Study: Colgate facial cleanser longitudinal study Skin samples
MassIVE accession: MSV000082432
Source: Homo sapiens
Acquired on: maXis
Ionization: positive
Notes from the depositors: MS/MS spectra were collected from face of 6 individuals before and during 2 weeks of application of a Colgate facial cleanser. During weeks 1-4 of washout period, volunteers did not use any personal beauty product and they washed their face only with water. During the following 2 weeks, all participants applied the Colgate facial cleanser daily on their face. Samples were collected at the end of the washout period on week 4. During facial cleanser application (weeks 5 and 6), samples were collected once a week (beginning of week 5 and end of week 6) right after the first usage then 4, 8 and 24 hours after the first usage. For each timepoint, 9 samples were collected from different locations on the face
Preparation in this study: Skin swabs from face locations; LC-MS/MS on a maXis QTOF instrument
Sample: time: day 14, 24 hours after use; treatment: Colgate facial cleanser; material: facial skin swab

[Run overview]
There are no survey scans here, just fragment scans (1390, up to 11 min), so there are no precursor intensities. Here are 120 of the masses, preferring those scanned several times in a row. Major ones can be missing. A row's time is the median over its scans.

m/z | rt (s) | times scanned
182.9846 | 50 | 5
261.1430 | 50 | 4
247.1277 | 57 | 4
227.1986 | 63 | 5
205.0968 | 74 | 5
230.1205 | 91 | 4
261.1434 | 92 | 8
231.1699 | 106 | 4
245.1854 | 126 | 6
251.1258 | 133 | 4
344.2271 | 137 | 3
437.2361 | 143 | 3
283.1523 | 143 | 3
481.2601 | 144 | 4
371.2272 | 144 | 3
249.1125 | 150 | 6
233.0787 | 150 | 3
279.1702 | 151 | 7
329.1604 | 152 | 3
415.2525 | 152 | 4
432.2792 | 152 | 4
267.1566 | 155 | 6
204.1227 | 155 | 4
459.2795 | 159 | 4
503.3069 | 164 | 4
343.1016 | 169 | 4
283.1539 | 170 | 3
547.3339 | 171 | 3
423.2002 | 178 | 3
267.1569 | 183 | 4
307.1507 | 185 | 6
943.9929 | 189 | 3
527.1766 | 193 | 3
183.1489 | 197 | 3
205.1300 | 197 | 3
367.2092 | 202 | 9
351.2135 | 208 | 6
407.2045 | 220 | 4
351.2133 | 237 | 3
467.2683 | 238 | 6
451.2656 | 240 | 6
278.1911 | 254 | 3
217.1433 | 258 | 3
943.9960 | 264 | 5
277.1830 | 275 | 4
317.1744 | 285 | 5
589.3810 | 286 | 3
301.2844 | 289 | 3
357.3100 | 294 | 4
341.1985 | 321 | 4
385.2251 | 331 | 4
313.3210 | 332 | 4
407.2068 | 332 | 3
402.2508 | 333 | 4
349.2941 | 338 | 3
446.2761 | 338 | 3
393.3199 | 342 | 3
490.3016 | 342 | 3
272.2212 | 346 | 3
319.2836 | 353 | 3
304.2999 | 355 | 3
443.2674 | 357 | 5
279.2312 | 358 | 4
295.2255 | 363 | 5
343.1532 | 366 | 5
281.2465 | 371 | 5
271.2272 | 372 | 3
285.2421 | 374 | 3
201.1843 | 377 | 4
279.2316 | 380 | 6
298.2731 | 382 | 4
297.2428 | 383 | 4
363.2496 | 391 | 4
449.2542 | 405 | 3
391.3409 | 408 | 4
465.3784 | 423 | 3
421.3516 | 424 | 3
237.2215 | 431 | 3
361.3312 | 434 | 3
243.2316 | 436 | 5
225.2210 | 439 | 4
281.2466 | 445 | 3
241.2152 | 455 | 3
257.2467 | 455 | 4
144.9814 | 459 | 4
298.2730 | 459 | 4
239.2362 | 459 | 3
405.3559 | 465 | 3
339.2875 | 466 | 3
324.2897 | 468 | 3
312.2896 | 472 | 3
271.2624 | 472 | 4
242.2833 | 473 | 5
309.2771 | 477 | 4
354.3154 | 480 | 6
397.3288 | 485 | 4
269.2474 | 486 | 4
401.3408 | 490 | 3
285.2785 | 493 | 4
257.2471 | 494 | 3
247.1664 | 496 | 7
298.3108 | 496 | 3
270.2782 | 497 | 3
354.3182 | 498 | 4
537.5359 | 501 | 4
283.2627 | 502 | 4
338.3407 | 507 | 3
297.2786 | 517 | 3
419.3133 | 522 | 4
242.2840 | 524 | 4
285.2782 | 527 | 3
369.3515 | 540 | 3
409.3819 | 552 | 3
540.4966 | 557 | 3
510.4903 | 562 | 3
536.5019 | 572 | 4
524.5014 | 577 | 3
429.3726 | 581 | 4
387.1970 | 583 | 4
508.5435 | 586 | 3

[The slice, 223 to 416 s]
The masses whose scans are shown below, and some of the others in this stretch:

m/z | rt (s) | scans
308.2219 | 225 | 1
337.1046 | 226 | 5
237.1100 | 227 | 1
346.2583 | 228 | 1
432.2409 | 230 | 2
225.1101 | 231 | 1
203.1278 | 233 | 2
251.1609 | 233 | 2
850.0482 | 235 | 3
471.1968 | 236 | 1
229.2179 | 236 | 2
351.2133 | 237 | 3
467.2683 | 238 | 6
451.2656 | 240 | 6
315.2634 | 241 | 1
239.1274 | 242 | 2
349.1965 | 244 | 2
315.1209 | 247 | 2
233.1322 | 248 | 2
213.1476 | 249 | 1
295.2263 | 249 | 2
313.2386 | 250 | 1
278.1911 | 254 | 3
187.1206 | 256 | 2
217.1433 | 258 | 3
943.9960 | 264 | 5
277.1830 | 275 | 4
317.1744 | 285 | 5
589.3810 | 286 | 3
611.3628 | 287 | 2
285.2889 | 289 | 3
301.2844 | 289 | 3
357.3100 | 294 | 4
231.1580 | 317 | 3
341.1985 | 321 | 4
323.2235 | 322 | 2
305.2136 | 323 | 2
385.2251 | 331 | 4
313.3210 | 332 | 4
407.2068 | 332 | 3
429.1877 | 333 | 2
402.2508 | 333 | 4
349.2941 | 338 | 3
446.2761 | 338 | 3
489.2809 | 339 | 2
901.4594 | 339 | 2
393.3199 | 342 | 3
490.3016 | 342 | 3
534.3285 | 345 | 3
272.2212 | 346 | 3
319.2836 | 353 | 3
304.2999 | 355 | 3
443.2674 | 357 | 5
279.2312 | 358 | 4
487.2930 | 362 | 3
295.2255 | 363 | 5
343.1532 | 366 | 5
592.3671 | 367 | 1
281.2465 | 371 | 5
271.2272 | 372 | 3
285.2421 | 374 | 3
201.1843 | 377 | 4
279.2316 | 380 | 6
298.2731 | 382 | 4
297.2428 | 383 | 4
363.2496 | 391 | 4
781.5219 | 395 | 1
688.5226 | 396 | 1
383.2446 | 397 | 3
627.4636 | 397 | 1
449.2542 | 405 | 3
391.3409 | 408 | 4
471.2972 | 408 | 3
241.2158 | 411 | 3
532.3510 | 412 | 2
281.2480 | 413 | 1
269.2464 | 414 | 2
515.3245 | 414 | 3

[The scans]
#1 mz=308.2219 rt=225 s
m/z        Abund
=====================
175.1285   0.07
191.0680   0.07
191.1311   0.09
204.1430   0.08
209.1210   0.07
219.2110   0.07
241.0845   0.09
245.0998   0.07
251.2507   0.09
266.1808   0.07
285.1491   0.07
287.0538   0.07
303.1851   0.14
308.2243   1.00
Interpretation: Ion formula probably C18H30NO3+.

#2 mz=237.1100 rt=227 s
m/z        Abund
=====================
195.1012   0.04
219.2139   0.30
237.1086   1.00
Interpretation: Ion formula probably C11H18NaO4+. This scan alone may not settle the call.

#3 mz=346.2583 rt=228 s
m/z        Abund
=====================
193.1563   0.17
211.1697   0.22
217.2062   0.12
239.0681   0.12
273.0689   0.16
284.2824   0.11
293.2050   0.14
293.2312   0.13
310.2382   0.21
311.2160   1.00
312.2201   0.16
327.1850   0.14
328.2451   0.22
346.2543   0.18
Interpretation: Ion formula probably C18H36NO5+.

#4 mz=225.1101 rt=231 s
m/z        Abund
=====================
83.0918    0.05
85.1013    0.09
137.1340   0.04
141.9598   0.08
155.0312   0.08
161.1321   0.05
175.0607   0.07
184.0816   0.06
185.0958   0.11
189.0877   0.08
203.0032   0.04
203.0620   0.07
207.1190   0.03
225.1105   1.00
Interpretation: Ion formula probably C10H18NaO4+. This scan alone may not settle the call.

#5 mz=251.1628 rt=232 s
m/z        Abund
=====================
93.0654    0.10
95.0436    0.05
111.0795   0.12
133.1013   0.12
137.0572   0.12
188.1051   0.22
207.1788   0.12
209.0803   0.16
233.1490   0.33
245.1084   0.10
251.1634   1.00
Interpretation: Ion formula probably C15H23O3+. This scan alone may not settle the call.

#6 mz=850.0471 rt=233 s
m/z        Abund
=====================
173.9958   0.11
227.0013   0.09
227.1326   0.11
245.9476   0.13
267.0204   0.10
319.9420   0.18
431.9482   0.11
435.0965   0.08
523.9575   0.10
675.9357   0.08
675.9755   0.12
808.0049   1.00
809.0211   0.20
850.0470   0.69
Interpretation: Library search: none. No formula scored well. Losses from the precursor: C3H6 to 808.0049.

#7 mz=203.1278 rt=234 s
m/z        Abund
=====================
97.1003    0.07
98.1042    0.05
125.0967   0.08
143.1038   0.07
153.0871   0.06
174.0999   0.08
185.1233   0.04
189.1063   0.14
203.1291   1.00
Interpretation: Ion formula probably C10H19O4+.

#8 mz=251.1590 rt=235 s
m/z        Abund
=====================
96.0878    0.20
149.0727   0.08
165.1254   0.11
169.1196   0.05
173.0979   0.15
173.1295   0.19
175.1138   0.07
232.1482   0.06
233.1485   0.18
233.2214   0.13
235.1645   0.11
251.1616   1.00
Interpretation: Ion formula probably C13H24NaO3+. This scan alone may not settle the call.

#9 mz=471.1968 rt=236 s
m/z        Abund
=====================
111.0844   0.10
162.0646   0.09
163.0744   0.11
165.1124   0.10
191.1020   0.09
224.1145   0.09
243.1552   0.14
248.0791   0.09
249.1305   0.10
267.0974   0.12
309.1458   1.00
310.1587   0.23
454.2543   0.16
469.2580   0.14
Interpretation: Ion formula probably C26H31O8+. This scan alone may not settle the call.
Peaks: 163.0744: C10H11O2+; 165.1124: C7H17O4+; 309.1458: C20H21O3+ (C6H10O5 lost)

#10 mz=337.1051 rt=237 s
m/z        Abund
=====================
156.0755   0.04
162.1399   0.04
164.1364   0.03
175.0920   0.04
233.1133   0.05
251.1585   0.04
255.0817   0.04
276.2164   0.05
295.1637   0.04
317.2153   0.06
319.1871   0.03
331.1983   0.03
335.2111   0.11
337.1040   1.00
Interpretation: Ion formula probably C18H18NaO5+. Another ion of the same compound would help confirm this.

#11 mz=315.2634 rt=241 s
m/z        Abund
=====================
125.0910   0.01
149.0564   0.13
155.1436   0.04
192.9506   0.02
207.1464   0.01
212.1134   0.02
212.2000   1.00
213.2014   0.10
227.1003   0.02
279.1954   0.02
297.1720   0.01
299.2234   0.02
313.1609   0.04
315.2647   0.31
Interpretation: Tentatively carboxymethyl-[3-(decanoylamino)propyl]-dimethylazanium, CCCCCCCCCC(=O)NCCC[N+](C)(C)CC(=O)O (C17H34N2O3, [M+H]+). This scan alone may not settle the call.
Peaks: 212.2000: C13H26NO+ (C4H9NO2 lost); 315.2647: C17H35N2O3+ precursor
Possible structures for C17H35N2O3 [M+H]+ (probability): carboxymethyl-[3-(decanoylamino)propyl]-dimethylazanium, CCCCCCCCCC(=O)NCCC[N+](C)(C)CC(=O)O (68%); not listed (32%)

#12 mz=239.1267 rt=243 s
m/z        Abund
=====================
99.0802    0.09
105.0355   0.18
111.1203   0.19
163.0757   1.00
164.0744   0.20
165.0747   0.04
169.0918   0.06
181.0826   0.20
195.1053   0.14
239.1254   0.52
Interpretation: Ion C13H19O4+, likely [M+H]+ of C13H18O4; structure open. Likely class: Benzene and substituted derivatives. This scan alone may not settle the call.
Peaks: 99.0802: C6H11O+ (C7H8O3 lost); 163.0757: C10H11O2+ (C3H8O2 lost); 239.1254: C13H19O4+ precursor
Possible structures for C13H18O4 [M+H]+ (probability): 1-(2-hydroxypropoxy)propan-2-yl benzoate, CC(O)COCC(C)OC(=O)c1ccccc1 (17%); 1-(1-hydroxypropan-2-yloxy)propan-2-yl benzoate, CC(CO)OCC(C)OC(=O)c1ccccc1 (8%); 2-(2-hydroxypropoxy)propyl benzoate, CC(O)COC(C)COC(=O)c1ccccc1 (8%); 3-(3-hydroxypropoxy)propyl benzoate, O=C(OCCCOCCCO)c1ccccc1 (5%); 2-(1-hydroxypropan-2-yloxy)propyl benzoate, CC(CO)OC(C)COC(=O)c1ccccc1 (4%); not listed (58%)

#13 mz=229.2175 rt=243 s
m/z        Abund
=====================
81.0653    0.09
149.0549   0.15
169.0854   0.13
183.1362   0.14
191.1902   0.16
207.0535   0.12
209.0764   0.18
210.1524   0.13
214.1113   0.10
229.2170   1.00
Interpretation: Ion formula probably C14H29O2+. This scan alone may not settle the call.

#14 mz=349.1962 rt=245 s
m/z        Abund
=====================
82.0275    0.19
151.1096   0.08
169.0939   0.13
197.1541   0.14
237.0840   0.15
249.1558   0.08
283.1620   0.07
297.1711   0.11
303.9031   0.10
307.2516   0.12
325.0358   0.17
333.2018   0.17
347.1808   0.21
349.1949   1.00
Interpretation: Ion formula probably C18H30NaO5+. This scan alone may not settle the call.

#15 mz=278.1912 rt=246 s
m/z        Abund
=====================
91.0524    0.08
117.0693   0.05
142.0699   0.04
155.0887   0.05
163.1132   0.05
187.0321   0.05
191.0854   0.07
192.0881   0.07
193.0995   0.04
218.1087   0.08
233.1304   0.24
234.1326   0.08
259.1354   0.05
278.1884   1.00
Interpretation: Ion formula C20H24N+; adduct and structure open.

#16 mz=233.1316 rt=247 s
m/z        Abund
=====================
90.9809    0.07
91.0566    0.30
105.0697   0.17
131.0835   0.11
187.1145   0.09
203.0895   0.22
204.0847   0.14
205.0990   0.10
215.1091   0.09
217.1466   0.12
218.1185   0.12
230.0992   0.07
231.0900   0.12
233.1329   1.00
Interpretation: Ion formula C18H17+; adduct and structure open. This scan alone may not settle the call.

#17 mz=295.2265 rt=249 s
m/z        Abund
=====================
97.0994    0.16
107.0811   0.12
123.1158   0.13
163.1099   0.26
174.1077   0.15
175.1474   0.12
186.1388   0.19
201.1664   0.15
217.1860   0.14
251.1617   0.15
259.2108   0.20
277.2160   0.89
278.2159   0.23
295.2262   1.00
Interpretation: Ion formula C18H31O3+; adduct and structure open.

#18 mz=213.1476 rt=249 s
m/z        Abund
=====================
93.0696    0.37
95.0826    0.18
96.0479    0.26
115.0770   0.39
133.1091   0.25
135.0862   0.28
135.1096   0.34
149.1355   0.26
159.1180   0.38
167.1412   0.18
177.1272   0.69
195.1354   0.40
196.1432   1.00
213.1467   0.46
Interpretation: Ion C12H21O3+, likely [M+H]+ of C12H20O3; structure open. Much of the strong signal is not assigned to this ion.

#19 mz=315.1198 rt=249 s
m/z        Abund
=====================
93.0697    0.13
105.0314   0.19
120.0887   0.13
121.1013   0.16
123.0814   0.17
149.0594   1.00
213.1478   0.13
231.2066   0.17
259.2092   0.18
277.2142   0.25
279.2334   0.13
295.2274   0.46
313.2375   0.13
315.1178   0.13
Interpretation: Ion formula probably C18H19O5+. This scan alone may not settle the call. Much of the strong signal is not assigned to this ion.

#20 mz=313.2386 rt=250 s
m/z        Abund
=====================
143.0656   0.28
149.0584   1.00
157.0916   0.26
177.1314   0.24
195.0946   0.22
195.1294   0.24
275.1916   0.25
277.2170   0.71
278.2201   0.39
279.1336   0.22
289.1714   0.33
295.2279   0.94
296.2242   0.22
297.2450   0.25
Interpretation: Ion formula C18H33O4+; adduct and structure open. This scan alone may not settle the call. Much of the strong signal is not assigned to this ion.

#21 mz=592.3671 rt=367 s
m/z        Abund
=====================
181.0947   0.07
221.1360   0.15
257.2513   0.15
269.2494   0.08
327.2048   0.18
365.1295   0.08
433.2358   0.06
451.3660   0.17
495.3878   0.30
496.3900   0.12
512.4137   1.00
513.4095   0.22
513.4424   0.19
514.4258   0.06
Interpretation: Ion formula probably C26H58NO11S+. This scan alone may not settle the call.

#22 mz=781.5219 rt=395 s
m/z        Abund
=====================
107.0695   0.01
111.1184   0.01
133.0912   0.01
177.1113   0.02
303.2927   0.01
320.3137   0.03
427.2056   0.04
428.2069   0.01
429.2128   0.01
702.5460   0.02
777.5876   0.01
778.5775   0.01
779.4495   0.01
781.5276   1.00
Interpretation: Ion formula probably C38H78NaO14+. Another ion of the same compound would help confirm this.

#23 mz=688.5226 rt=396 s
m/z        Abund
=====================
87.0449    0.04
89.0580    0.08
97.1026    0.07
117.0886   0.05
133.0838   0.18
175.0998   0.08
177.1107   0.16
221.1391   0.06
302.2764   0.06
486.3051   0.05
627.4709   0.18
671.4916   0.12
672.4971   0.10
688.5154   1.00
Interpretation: Ion formula probably C34H74NO12+.

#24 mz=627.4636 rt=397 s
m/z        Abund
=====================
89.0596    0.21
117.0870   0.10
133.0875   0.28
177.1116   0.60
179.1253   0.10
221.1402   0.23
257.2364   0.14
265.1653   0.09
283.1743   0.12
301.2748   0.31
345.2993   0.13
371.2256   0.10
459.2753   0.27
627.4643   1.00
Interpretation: [M+H]+ of C32H66O11; a weak lead is CCCCCCCCCCCCOCCOCCOCCOCCOCCOCCOCCOCCOCCOCCO or something close to it.
Peaks: 89.0596: C4H9O2+; 177.1116: C8H17O4+; 265.1653: C12H25O6+; 283.1743: C12H27O7+; 301.2748: C18H37O3+; 345.2993: C20H41O4+; 371.2256: C16H35O9+; 627.4643: C32H67O11+ precursor

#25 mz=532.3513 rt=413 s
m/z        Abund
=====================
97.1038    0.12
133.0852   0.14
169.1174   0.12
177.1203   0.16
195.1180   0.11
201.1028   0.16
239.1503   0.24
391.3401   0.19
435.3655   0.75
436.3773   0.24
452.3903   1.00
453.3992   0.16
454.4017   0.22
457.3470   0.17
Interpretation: Ion C24H54NO9S+, likely [M+NH4]+ of C24H50O9S; structure open.

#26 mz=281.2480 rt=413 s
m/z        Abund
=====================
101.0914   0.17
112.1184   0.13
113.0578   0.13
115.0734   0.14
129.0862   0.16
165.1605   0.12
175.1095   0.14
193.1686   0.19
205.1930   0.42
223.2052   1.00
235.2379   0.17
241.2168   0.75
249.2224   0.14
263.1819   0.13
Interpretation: Ion formula probably C18H33O2+.

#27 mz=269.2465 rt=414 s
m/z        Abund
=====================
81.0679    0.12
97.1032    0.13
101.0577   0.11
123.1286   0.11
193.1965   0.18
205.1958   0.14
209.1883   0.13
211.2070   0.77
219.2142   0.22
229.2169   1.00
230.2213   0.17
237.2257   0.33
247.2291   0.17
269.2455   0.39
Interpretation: Ion C17H33O2+, likely [M+H]+ of C17H32O2; structure open.
Peaks: 205.1958: C15H25+; 209.1883: C14H25O+ (C3H8O lost); 211.2070: C14H27O+ (C3H6O lost); 229.2169: C14H29O2+ (C3H4 lost); 269.2455: C17H33O2+ precursor

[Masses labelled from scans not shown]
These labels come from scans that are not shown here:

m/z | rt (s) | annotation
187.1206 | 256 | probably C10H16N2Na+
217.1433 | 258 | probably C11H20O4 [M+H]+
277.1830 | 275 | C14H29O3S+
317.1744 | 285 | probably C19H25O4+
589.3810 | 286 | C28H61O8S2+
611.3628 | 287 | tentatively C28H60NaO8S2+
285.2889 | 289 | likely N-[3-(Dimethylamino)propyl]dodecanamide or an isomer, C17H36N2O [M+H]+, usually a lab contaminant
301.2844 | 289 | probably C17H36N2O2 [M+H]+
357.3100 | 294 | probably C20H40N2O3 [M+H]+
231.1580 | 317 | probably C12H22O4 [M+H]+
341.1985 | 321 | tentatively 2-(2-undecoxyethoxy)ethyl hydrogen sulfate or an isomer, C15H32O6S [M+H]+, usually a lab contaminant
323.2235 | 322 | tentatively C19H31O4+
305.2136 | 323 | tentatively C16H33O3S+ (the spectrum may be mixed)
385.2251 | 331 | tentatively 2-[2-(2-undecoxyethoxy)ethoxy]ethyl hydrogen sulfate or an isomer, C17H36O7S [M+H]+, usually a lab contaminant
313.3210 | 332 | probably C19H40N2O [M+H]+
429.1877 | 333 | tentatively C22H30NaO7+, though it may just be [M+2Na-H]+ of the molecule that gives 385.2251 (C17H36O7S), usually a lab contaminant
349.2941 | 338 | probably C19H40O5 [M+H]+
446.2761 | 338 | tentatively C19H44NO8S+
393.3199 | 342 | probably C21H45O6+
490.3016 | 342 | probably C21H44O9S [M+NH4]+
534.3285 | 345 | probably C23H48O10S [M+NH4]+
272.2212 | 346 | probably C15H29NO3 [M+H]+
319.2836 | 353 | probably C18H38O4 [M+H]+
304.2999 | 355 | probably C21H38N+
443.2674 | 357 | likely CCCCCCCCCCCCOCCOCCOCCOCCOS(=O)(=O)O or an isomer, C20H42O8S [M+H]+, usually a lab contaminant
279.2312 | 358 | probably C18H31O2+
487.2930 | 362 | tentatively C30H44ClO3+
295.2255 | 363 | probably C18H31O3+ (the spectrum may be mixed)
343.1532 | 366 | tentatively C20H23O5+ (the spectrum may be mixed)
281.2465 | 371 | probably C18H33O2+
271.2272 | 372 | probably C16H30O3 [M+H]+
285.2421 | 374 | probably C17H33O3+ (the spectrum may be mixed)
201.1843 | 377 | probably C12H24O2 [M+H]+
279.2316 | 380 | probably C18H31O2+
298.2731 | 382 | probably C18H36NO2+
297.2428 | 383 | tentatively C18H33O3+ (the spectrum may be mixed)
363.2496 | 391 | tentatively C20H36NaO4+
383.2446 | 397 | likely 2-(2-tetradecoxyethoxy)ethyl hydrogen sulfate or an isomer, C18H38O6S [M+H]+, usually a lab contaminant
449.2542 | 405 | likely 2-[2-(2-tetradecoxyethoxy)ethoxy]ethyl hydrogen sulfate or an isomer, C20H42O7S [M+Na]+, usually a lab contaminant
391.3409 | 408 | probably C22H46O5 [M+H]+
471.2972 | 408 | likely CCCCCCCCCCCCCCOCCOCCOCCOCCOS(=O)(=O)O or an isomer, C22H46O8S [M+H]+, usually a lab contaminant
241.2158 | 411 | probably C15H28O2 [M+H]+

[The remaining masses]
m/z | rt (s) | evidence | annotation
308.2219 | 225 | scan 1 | tentatively C18H30NO3+
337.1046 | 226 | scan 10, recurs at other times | tentatively C18H18NaO5+ (perhaps background, or a peak's tail)
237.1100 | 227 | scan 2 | tentatively C11H18NaO4+
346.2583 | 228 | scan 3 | tentatively C18H36NO5+
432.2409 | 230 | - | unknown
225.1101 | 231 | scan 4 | tentatively C10H18NaO4+
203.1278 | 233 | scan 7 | tentatively C10H19O4+
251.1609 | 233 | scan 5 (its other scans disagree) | tentatively C15H23O3+
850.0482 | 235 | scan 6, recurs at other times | unknown (perhaps background, or a peak's tail)
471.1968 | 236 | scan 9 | tentatively C26H31O8+
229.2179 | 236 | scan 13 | tentatively C14H29O2+
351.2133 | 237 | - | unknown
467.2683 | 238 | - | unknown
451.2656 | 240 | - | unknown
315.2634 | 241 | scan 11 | tentatively carboxymethyl-[3-(decanoylamino)propyl]-dimethylazanium, C17H34N2O3 [M+H]+, usually a lab contaminant
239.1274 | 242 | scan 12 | probably C13H18O4 [M+H]+
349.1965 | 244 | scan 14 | tentatively C18H30NaO5+
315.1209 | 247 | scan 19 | tentatively C18H19O5+ (the spectrum may be mixed)
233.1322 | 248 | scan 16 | probably C18H17+
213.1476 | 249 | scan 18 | probably C12H20O3 [M+H]+ (the spectrum may be mixed)
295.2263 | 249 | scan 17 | probably C18H31O3+
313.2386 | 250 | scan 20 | probably C18H33O4+ (the spectrum may be mixed)
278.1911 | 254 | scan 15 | probably C20H24N+
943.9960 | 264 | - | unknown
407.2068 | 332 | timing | probably [M+Na]+ of the molecule that gives 385.2251 (C17H36O7S), usually a lab contaminant
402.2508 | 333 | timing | probably [M+NH4]+ of the molecule that gives 385.2251 (C17H36O7S), usually a lab contaminant
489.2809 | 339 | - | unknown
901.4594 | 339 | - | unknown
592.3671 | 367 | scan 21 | tentatively C26H58NO11S+
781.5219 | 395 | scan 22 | tentatively C38H78NaO14+
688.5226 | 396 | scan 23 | tentatively C34H74NO12+
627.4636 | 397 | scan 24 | tentatively CCCCCCCCCCCCOCCOCCOCCOCCOCCOCCOCCOCCOCCOCCO or an isomer, C32H66O11 [M+H]+, usually a lab contaminant
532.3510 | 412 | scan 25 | probably C24H50O9S [M+NH4]+
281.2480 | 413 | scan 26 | tentatively C18H33O2+
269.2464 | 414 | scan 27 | probably C17H32O2 [M+H]+
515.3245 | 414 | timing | probably [M+H]+ of the molecule that gives 532.3510 (C24H50O9S)

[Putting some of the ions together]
- At 331 s, 3 masses probably come from one molecule, tentatively 2-[2-(2-undecoxyethoxy)ethoxy]ethyl hydrogen sulfate or an isomer (C17H36O7S), usually a lab contaminant: 385.2251 [M+H]+, 407.2068 [M+Na]+ and 402.2508 [M+NH4]+.
- At 412 s, 2 masses probably come from one molecule, C24H50O9S: 532.3510 [M+NH4]+ and 515.3245 [M+H]+.